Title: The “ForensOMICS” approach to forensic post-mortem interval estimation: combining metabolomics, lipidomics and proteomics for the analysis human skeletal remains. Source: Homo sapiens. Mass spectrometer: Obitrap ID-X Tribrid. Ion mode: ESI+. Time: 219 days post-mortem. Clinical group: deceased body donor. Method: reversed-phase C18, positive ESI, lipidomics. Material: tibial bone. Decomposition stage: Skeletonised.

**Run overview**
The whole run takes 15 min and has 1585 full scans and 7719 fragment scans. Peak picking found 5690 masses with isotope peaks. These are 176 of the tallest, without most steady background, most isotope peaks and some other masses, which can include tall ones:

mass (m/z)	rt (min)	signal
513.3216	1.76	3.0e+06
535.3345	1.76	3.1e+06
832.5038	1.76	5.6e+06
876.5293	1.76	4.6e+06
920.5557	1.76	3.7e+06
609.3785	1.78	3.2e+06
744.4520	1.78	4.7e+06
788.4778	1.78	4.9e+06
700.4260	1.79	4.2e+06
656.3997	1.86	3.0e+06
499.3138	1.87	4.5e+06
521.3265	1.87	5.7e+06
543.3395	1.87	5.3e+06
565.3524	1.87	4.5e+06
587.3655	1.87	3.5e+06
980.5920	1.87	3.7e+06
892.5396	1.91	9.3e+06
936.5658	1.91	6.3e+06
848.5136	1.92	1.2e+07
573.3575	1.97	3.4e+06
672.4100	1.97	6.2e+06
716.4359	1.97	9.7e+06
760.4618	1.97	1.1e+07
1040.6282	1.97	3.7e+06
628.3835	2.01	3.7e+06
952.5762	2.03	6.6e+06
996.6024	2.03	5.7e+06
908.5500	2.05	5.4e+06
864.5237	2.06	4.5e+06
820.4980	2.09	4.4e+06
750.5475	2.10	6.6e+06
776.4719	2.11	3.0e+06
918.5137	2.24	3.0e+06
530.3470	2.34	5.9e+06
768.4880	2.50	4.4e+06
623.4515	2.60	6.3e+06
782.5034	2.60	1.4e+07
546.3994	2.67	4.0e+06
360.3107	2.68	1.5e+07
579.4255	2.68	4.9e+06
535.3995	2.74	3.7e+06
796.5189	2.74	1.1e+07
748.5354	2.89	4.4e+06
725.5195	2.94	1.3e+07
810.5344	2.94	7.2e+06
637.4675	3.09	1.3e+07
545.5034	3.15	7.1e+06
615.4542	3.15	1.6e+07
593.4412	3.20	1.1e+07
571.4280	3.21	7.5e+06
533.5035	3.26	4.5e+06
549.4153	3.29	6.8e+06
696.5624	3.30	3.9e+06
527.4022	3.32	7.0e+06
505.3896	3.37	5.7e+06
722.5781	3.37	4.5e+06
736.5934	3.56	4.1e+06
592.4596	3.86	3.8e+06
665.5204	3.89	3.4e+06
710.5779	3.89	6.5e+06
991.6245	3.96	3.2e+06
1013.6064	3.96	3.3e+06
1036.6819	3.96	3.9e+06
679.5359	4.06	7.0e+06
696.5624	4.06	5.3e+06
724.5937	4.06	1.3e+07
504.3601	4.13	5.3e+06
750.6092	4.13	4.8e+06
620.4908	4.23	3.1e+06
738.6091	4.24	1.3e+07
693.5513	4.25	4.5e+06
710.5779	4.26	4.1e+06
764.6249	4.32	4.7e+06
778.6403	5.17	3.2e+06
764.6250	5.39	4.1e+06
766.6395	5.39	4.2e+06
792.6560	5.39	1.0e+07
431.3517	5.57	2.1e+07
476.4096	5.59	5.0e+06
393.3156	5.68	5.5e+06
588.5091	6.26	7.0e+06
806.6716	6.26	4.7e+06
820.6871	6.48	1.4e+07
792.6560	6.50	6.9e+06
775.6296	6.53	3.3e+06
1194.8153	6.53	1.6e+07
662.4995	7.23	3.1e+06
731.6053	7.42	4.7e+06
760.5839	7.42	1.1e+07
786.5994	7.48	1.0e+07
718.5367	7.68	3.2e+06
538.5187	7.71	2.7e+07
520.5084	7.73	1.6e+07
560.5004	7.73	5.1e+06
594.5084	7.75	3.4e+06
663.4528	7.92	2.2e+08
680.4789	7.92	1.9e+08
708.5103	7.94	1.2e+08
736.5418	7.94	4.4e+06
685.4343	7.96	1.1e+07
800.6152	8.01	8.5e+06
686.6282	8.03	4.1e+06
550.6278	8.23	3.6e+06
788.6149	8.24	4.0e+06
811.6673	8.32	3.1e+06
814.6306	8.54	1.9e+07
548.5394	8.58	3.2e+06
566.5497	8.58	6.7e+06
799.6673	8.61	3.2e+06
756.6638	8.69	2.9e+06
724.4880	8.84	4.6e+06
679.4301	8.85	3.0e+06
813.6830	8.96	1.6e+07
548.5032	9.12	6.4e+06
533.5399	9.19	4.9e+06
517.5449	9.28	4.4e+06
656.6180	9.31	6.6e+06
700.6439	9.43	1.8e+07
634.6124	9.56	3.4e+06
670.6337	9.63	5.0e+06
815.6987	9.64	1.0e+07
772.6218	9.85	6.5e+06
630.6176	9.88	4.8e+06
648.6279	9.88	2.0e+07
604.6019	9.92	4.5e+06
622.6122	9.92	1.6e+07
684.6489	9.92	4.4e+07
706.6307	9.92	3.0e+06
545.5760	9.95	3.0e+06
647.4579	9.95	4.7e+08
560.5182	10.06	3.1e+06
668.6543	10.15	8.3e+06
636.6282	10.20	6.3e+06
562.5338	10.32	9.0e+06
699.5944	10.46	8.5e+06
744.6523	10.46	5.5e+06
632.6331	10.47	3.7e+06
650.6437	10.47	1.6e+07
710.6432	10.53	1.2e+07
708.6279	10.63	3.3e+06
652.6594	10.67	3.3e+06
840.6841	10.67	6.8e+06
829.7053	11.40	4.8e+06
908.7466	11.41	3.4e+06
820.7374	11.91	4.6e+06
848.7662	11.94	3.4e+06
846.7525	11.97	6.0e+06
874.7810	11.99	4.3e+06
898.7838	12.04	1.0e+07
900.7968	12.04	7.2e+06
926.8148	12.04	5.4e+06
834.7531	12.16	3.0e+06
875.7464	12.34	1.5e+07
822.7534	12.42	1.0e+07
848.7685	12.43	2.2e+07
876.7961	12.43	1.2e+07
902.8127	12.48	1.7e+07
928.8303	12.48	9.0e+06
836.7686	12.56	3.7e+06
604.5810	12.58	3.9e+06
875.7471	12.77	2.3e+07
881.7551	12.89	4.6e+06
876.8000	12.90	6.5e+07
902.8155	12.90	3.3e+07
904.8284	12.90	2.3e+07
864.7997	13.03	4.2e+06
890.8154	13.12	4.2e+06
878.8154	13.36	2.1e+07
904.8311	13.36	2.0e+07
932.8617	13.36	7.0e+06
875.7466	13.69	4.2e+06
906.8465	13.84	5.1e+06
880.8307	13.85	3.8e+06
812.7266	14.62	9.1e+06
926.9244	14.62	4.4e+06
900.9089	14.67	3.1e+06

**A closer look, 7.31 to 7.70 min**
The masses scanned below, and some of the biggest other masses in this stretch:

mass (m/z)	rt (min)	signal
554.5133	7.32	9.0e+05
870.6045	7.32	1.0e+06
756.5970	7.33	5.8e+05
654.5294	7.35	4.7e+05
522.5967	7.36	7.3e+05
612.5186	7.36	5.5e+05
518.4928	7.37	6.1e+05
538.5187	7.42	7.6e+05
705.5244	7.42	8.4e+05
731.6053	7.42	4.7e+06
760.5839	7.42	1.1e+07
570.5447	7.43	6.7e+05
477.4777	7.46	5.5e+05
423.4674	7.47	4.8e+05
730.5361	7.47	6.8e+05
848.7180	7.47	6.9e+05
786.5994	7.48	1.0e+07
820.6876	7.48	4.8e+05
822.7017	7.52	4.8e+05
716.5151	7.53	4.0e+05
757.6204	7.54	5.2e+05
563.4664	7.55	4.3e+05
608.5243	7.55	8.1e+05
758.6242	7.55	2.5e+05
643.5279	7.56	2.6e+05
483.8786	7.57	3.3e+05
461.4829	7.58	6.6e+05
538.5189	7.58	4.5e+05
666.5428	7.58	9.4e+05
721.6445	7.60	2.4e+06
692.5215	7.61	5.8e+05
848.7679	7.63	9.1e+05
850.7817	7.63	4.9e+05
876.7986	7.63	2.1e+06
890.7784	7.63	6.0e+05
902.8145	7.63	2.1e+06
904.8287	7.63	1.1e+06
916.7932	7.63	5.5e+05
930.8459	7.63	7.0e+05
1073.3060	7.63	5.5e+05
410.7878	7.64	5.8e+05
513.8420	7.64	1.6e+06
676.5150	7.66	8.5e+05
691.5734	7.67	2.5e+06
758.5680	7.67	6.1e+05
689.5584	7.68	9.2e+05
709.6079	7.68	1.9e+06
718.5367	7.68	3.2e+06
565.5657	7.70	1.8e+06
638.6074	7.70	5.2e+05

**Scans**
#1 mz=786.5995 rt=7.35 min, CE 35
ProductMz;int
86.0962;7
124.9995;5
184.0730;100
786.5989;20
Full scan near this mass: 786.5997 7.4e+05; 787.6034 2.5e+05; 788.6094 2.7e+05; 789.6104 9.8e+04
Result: Ion formula C44H85NO8P+; adduct and structure open. Class: Glycerophospholipids.
Annotated peaks: 86.0962 C5H12N+; 124.9995 C2H6O4P+; 184.0730 C5H15NO4P+; 786.5989 C44H85NO8P+ precursor

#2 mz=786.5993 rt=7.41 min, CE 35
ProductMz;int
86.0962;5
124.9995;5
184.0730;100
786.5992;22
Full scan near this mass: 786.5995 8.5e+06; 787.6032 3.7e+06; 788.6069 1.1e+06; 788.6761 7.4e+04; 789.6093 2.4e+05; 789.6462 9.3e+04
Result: Ion formula C44H85NO8P+; adduct and structure open. Class: Glycerophospholipids.
Annotated peaks: 86.0962 C5H12N+; 124.9995 C2H6O4P+; 184.0730 C5H15NO4P+; 786.5992 C44H85NO8P+ precursor

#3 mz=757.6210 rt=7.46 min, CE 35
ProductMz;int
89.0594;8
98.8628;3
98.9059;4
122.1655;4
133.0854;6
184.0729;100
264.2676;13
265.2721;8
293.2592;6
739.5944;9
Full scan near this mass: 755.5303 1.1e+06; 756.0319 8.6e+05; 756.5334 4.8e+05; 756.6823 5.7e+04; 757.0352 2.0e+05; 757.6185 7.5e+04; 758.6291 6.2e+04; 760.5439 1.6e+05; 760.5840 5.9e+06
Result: Ion C43H86N2O6P+, likely [M+H]+ of C43H85N2O6P; structure open.
Annotated peaks: 184.0729 C5H15NO4P+; 264.2676 C18H34N+

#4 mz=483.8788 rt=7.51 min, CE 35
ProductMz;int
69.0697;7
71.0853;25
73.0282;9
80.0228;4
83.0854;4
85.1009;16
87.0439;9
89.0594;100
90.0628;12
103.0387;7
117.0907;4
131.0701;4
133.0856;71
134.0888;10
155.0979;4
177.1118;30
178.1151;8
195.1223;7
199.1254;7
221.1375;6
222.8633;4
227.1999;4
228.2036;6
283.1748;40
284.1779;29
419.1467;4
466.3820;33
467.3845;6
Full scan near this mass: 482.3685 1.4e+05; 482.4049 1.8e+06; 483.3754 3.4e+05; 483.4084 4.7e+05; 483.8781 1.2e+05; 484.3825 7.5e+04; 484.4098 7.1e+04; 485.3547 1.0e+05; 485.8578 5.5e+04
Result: Fragments with one fitting formula: 103.0387 C4H7O3+, 89.0594 C4H9O2+, 87.0439 C4H7O2+, 85.1009 C6H13+, 73.0282 C3H5O2+, 71.0853 C5H11+, 69.0697 C5H9+. Possible markers: 89.0594 (polyethylene glycol unit). The spectrum may be mixed.

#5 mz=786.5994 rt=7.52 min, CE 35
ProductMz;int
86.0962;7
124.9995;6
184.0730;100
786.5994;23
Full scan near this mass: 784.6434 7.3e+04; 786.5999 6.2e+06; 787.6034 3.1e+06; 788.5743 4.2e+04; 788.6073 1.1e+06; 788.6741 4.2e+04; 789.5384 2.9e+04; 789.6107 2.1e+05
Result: Ion formula C44H85NO8P+; adduct and structure open. Class: Glycerophospholipids.
Annotated peaks: 86.0962 C5H12N+; 124.9995 C2H6O4P+; 184.0730 C5H15NO4P+; 786.5994 C44H85NO8P+ precursor

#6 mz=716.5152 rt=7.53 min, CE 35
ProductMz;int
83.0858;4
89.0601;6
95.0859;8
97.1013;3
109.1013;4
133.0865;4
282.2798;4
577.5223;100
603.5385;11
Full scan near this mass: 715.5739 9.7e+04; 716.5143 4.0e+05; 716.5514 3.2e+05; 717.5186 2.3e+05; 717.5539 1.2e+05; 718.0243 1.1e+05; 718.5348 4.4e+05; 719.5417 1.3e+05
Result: Best ion formula, uncertain: C35H74NO13+. The call may need more than this one scan.

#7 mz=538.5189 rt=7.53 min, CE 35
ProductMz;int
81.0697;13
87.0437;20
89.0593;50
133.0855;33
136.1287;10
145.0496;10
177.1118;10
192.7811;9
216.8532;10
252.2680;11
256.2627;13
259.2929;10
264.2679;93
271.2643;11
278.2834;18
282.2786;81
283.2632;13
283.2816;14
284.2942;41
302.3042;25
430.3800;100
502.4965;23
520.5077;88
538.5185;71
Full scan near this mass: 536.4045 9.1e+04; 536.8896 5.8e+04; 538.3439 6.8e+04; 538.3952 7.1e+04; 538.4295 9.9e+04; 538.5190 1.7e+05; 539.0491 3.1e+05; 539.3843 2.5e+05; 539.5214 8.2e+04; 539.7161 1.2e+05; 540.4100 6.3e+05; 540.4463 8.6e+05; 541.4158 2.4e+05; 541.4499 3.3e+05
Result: Ion formula C34H68NO3+; adduct and structure open. Class: Sphingolipids. The spectrum may be mixed.
Annotated peaks: 81.0697 C6H9+; 87.0437 C4H7O2+; 252.2680 C17H34N+; 256.2627 C16H34NO+; 264.2679 C18H34N+; 278.2834 C19H36N+; 282.2786 C18H36NO+; 283.2632 C18H35O2+; 284.2942 C18H38NO+; 302.3042 C18H40NO2+; 502.4965 C34H64NO+ (2 H2O lost); 520.5077 C34H66NO2+ (H2O lost); 538.5185 C34H68NO3+ precursor

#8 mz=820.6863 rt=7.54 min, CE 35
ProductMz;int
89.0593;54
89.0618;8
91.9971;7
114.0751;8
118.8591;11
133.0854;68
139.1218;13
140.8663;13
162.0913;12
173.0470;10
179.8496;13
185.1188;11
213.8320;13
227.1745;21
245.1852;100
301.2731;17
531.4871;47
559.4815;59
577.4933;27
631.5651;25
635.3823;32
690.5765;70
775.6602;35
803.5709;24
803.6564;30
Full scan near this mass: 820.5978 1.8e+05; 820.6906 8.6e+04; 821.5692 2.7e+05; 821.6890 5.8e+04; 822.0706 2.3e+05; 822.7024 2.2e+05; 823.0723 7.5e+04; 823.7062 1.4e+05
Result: Fragments with one fitting formula: 89.0593 C4H9O2+. Possible markers: 89.0593 (polyethylene glycol unit). The spectrum may be mixed.

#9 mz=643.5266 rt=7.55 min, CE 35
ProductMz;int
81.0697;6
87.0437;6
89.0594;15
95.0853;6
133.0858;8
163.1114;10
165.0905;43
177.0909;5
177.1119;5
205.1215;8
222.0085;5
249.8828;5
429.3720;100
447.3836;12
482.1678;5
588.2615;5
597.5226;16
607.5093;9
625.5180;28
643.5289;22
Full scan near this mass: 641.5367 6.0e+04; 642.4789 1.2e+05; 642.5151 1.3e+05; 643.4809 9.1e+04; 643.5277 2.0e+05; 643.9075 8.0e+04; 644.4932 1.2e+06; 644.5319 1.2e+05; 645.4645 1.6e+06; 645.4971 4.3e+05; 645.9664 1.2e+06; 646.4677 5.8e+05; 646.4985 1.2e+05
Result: Ion C41H71O5+, likely [M+H]+ of C41H70O5; structure open.
Annotated peaks: 81.0697 C6H9+; 87.0437 C4H7O2+; 95.0853 C7H11+; 163.1114 C11H15O+; 165.0905 C10H13O2+; 177.0909 C11H13O2+; 205.1215 C13H17O2+; 429.3720 C29H49O2+; 597.5226 C40H69O3+ (CH2O2 lost); 625.5180 C41H69O4+ (H2O lost); 643.5289 C41H71O5+ precursor

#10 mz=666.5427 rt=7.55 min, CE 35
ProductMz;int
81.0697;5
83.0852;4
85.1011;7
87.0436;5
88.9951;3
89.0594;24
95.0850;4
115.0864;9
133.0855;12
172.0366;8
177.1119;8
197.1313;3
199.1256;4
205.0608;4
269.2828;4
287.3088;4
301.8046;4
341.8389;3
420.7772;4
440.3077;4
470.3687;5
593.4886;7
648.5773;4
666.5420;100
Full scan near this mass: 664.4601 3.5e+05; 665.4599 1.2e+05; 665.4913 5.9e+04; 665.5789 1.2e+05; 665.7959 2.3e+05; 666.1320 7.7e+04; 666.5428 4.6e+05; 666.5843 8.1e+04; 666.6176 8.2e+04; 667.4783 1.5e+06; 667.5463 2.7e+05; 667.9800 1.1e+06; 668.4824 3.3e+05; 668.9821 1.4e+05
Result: Fragments with one fitting formula: 115.0864 C5H11N2O+, 95.0850 C7H11+, 89.0594 C4H9O2+, 87.0436 C4H7O2+, 85.1011 C6H13+, 83.0852 C6H11+, 81.0697 C6H9+. Possible markers: 89.0594 (polyethylene glycol unit).

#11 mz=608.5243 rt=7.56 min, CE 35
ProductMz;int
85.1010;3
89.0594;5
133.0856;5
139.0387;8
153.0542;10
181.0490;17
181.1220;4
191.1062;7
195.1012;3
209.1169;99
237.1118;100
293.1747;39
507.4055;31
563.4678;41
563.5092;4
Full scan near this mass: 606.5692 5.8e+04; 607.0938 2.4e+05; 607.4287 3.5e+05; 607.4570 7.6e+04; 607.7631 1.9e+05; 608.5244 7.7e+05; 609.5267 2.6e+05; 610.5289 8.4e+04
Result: Best ion formula, uncertain: C37H70NO5+.
Annotated peaks: 139.0387 C7H7O3+; 153.0542 C8H9O3+; 181.0490 C9H9O4+; 181.1220 C11H17O2+; 191.1062 C12H15O2+; 209.1169 C12H17O3+; 237.1118 C13H17O4+; 293.1747 C17H25O4+

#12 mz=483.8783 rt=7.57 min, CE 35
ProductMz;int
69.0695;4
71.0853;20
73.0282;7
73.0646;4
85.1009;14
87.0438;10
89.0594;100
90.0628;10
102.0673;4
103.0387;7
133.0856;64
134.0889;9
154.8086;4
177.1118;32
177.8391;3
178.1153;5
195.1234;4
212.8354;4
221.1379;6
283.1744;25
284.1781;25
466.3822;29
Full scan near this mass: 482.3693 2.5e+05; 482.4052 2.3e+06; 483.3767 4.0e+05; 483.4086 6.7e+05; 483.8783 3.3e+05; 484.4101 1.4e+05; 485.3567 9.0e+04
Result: Fragments with one fitting formula: 103.0387 C4H7O3+, 89.0594 C4H9O2+, 87.0438 C4H7O2+, 85.1009 C6H13+, 73.0282 C3H5O2+, 71.0853 C5H11+. Possible markers: 89.0594 (polyethylene glycol unit). The spectrum may be mixed.

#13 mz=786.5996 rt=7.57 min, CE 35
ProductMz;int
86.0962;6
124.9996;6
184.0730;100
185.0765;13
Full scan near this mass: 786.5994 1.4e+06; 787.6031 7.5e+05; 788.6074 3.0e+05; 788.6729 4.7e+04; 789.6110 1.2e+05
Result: Ion formula C44H85NO8P+; adduct and structure open.
Annotated peaks: 86.0962 C5H12N+; 124.9996 C2H6O4P+; 184.0730 C5H15NO4P+

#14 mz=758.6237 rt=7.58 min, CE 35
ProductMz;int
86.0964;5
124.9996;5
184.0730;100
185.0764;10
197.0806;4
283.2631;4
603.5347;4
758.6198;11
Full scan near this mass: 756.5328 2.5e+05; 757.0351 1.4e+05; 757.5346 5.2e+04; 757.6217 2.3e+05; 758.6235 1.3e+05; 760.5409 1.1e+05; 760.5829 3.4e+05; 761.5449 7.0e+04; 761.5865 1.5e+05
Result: Lipid SM 38:2;O2 (C43H85N2O6P, [M+H]+); chains and positions are not fixed. The selected precursor is its M+1 isotope peak.

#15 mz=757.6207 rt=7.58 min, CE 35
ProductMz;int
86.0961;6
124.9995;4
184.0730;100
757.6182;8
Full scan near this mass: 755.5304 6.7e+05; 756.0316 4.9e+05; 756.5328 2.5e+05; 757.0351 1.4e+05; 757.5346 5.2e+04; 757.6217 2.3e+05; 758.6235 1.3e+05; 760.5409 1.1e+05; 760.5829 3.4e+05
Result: Fragments are those of a sphingomyelin. Mass fits SM 38:2;O2, C43H85N2O6P, as [M+H]+.
Annotated peaks: 86.0961 C5H12N+; 184.0730 C5H15NO4P+; 757.6182 C43H86N2O6P+ precursor

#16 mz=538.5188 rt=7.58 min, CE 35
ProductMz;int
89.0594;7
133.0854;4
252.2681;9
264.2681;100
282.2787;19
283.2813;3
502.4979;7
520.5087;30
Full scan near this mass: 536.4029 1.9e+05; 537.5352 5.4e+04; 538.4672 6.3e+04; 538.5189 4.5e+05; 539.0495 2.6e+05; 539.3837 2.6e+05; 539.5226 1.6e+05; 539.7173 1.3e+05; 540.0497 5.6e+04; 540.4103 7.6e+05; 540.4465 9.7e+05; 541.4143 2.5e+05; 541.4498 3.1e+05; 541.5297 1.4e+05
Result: Fragments are those of a ceramide. Mass fits Cer 18:1;O2/16:0, C34H67NO3, as [M+H]+.
Annotated peaks: 252.2681 C17H34N+; 264.2681 C18H34N+; 282.2787 C18H36NO+; 502.4979 C34H64NO+ (2 H2O lost); 520.5087 C34H66NO2+ (H2O lost)

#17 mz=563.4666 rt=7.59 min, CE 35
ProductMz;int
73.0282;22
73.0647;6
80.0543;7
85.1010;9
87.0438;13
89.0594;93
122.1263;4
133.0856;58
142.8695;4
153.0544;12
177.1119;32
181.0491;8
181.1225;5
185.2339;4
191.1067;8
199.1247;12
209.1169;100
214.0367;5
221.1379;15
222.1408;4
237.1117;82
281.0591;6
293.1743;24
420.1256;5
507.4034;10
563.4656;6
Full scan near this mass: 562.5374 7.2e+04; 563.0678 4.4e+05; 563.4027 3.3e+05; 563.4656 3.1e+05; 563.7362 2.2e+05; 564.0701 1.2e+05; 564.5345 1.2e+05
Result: Ion C35H63O5+, likely [M+H]+ of C35H62O5; structure open. A better scan would help confirm this. The spectrum may be mixed.
Annotated peaks: 73.0282 C3H5O2+; 73.0647 C4H9O+; 85.1010 C6H13+; 87.0438 C4H7O2+; 153.0544 C8H9O3+; 181.0491 C9H9O4+; 181.1225 C11H17O2+; 191.1067 C12H15O2+; 209.1169 C12H17O3+; 237.1117 C13H17O4+; 293.1743 C17H25O4+; 507.4034 C31H55O5+ (C4H8 lost); 563.4656 C35H63O5+ precursor

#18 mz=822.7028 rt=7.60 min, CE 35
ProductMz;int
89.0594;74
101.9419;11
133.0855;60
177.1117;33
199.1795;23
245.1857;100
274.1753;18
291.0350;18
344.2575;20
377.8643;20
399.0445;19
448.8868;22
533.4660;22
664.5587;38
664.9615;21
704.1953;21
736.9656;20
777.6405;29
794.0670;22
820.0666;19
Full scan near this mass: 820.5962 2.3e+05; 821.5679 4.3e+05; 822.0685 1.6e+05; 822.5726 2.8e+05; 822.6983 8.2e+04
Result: Fragments with one fitting formula: 89.0594 C4H9O2+. Possible markers: 89.0594 (polyethylene glycol unit). The spectrum may be mixed.

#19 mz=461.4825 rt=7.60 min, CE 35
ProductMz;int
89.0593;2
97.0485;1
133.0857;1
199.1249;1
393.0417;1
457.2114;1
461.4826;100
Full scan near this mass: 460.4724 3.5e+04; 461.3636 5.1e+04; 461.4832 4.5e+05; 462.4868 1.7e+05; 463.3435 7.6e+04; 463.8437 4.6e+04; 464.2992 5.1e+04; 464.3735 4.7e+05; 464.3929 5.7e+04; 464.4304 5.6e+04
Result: Fragments with one fitting formula: 89.0593 C4H9O2+. Possible markers: 89.0593 (polyethylene glycol unit).

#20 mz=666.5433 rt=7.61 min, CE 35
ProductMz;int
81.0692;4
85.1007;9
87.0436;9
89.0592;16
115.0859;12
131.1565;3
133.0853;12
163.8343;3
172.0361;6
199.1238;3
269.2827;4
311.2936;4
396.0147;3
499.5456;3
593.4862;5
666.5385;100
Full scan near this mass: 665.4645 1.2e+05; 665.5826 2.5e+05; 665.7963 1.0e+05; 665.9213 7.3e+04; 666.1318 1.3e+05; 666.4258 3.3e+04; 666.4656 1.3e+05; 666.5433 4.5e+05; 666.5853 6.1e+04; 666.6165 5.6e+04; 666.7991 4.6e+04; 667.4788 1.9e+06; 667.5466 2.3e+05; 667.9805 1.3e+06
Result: Fragments with one fitting formula: 115.0859 C5H11N2O+, 89.0592 C4H9O2+, 87.0436 C4H7O2+, 85.1007 C6H13+, 81.0692 C6H9+. Possible markers: 89.0592 (polyethylene glycol unit). The spectrum may be mixed.

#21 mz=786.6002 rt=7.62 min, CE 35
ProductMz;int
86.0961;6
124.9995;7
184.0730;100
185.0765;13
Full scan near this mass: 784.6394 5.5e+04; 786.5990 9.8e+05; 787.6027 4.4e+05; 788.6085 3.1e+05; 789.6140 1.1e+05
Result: [M+H]+ of PC 36:2, C44H84NO8P (rule-based lipid annotation). Sum composition; the individual chains are not resolved.
Annotated peaks: 86.0961 C5H12N+; 124.9995 C2H6O4P+; 184.0730 C5H15NO4P+

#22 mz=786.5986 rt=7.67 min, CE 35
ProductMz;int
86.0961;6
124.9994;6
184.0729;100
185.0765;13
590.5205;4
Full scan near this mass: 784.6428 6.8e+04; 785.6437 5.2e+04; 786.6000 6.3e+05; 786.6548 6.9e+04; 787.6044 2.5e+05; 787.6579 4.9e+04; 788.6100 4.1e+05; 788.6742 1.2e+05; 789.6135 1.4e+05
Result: Lipid: PC 36:2 (C44H84NO8P, [M+H]+).
Annotated peaks: 86.0961 C5H12N+; 124.9994 C2H6O4P+; 184.0729 C5H15NO4P+

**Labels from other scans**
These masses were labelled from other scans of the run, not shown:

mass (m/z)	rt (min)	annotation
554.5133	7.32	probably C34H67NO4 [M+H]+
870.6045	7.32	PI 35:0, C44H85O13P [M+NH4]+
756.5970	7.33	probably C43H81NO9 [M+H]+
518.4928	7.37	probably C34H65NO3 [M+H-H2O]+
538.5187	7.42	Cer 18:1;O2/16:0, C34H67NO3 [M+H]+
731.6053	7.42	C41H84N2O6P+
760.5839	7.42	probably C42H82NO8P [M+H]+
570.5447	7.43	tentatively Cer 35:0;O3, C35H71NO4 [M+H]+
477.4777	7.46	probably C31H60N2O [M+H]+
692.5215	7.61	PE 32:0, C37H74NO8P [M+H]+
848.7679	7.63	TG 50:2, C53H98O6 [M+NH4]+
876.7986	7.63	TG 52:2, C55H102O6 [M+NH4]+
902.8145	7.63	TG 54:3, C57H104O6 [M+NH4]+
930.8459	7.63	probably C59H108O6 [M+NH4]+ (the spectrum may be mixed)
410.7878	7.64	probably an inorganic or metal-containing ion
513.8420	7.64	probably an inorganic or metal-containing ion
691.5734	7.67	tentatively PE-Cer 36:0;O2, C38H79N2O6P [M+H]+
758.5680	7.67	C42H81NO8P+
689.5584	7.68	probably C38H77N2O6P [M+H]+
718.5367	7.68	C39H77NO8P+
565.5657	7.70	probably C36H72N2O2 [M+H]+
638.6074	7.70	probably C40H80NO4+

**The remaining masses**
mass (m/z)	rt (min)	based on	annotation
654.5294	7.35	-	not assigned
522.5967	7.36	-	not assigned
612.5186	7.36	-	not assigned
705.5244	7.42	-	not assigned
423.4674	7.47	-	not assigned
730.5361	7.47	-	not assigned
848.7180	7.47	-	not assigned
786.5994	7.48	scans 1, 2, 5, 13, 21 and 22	PC 36:2, C44H84NO8P [M+H]+
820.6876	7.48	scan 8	not assigned
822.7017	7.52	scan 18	not assigned
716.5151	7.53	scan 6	tentatively C35H74NO13+
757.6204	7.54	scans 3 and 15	SM 38:2;O2, C43H85N2O6P [M+H]+
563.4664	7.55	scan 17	probably C35H62O5 [M+H]+ (the spectrum may be mixed)
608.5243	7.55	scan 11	tentatively C37H70NO5+
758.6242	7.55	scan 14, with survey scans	probably an isotope peak of 757.6204
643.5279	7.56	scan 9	probably C41H70O5 [M+H]+
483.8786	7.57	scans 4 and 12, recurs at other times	not assigned (perhaps background, or a peak's tail)
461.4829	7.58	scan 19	not assigned
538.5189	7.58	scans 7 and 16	Cer 18:1;O2/16:0, C34H67NO3 [M+H]+
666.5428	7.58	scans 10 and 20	not assigned
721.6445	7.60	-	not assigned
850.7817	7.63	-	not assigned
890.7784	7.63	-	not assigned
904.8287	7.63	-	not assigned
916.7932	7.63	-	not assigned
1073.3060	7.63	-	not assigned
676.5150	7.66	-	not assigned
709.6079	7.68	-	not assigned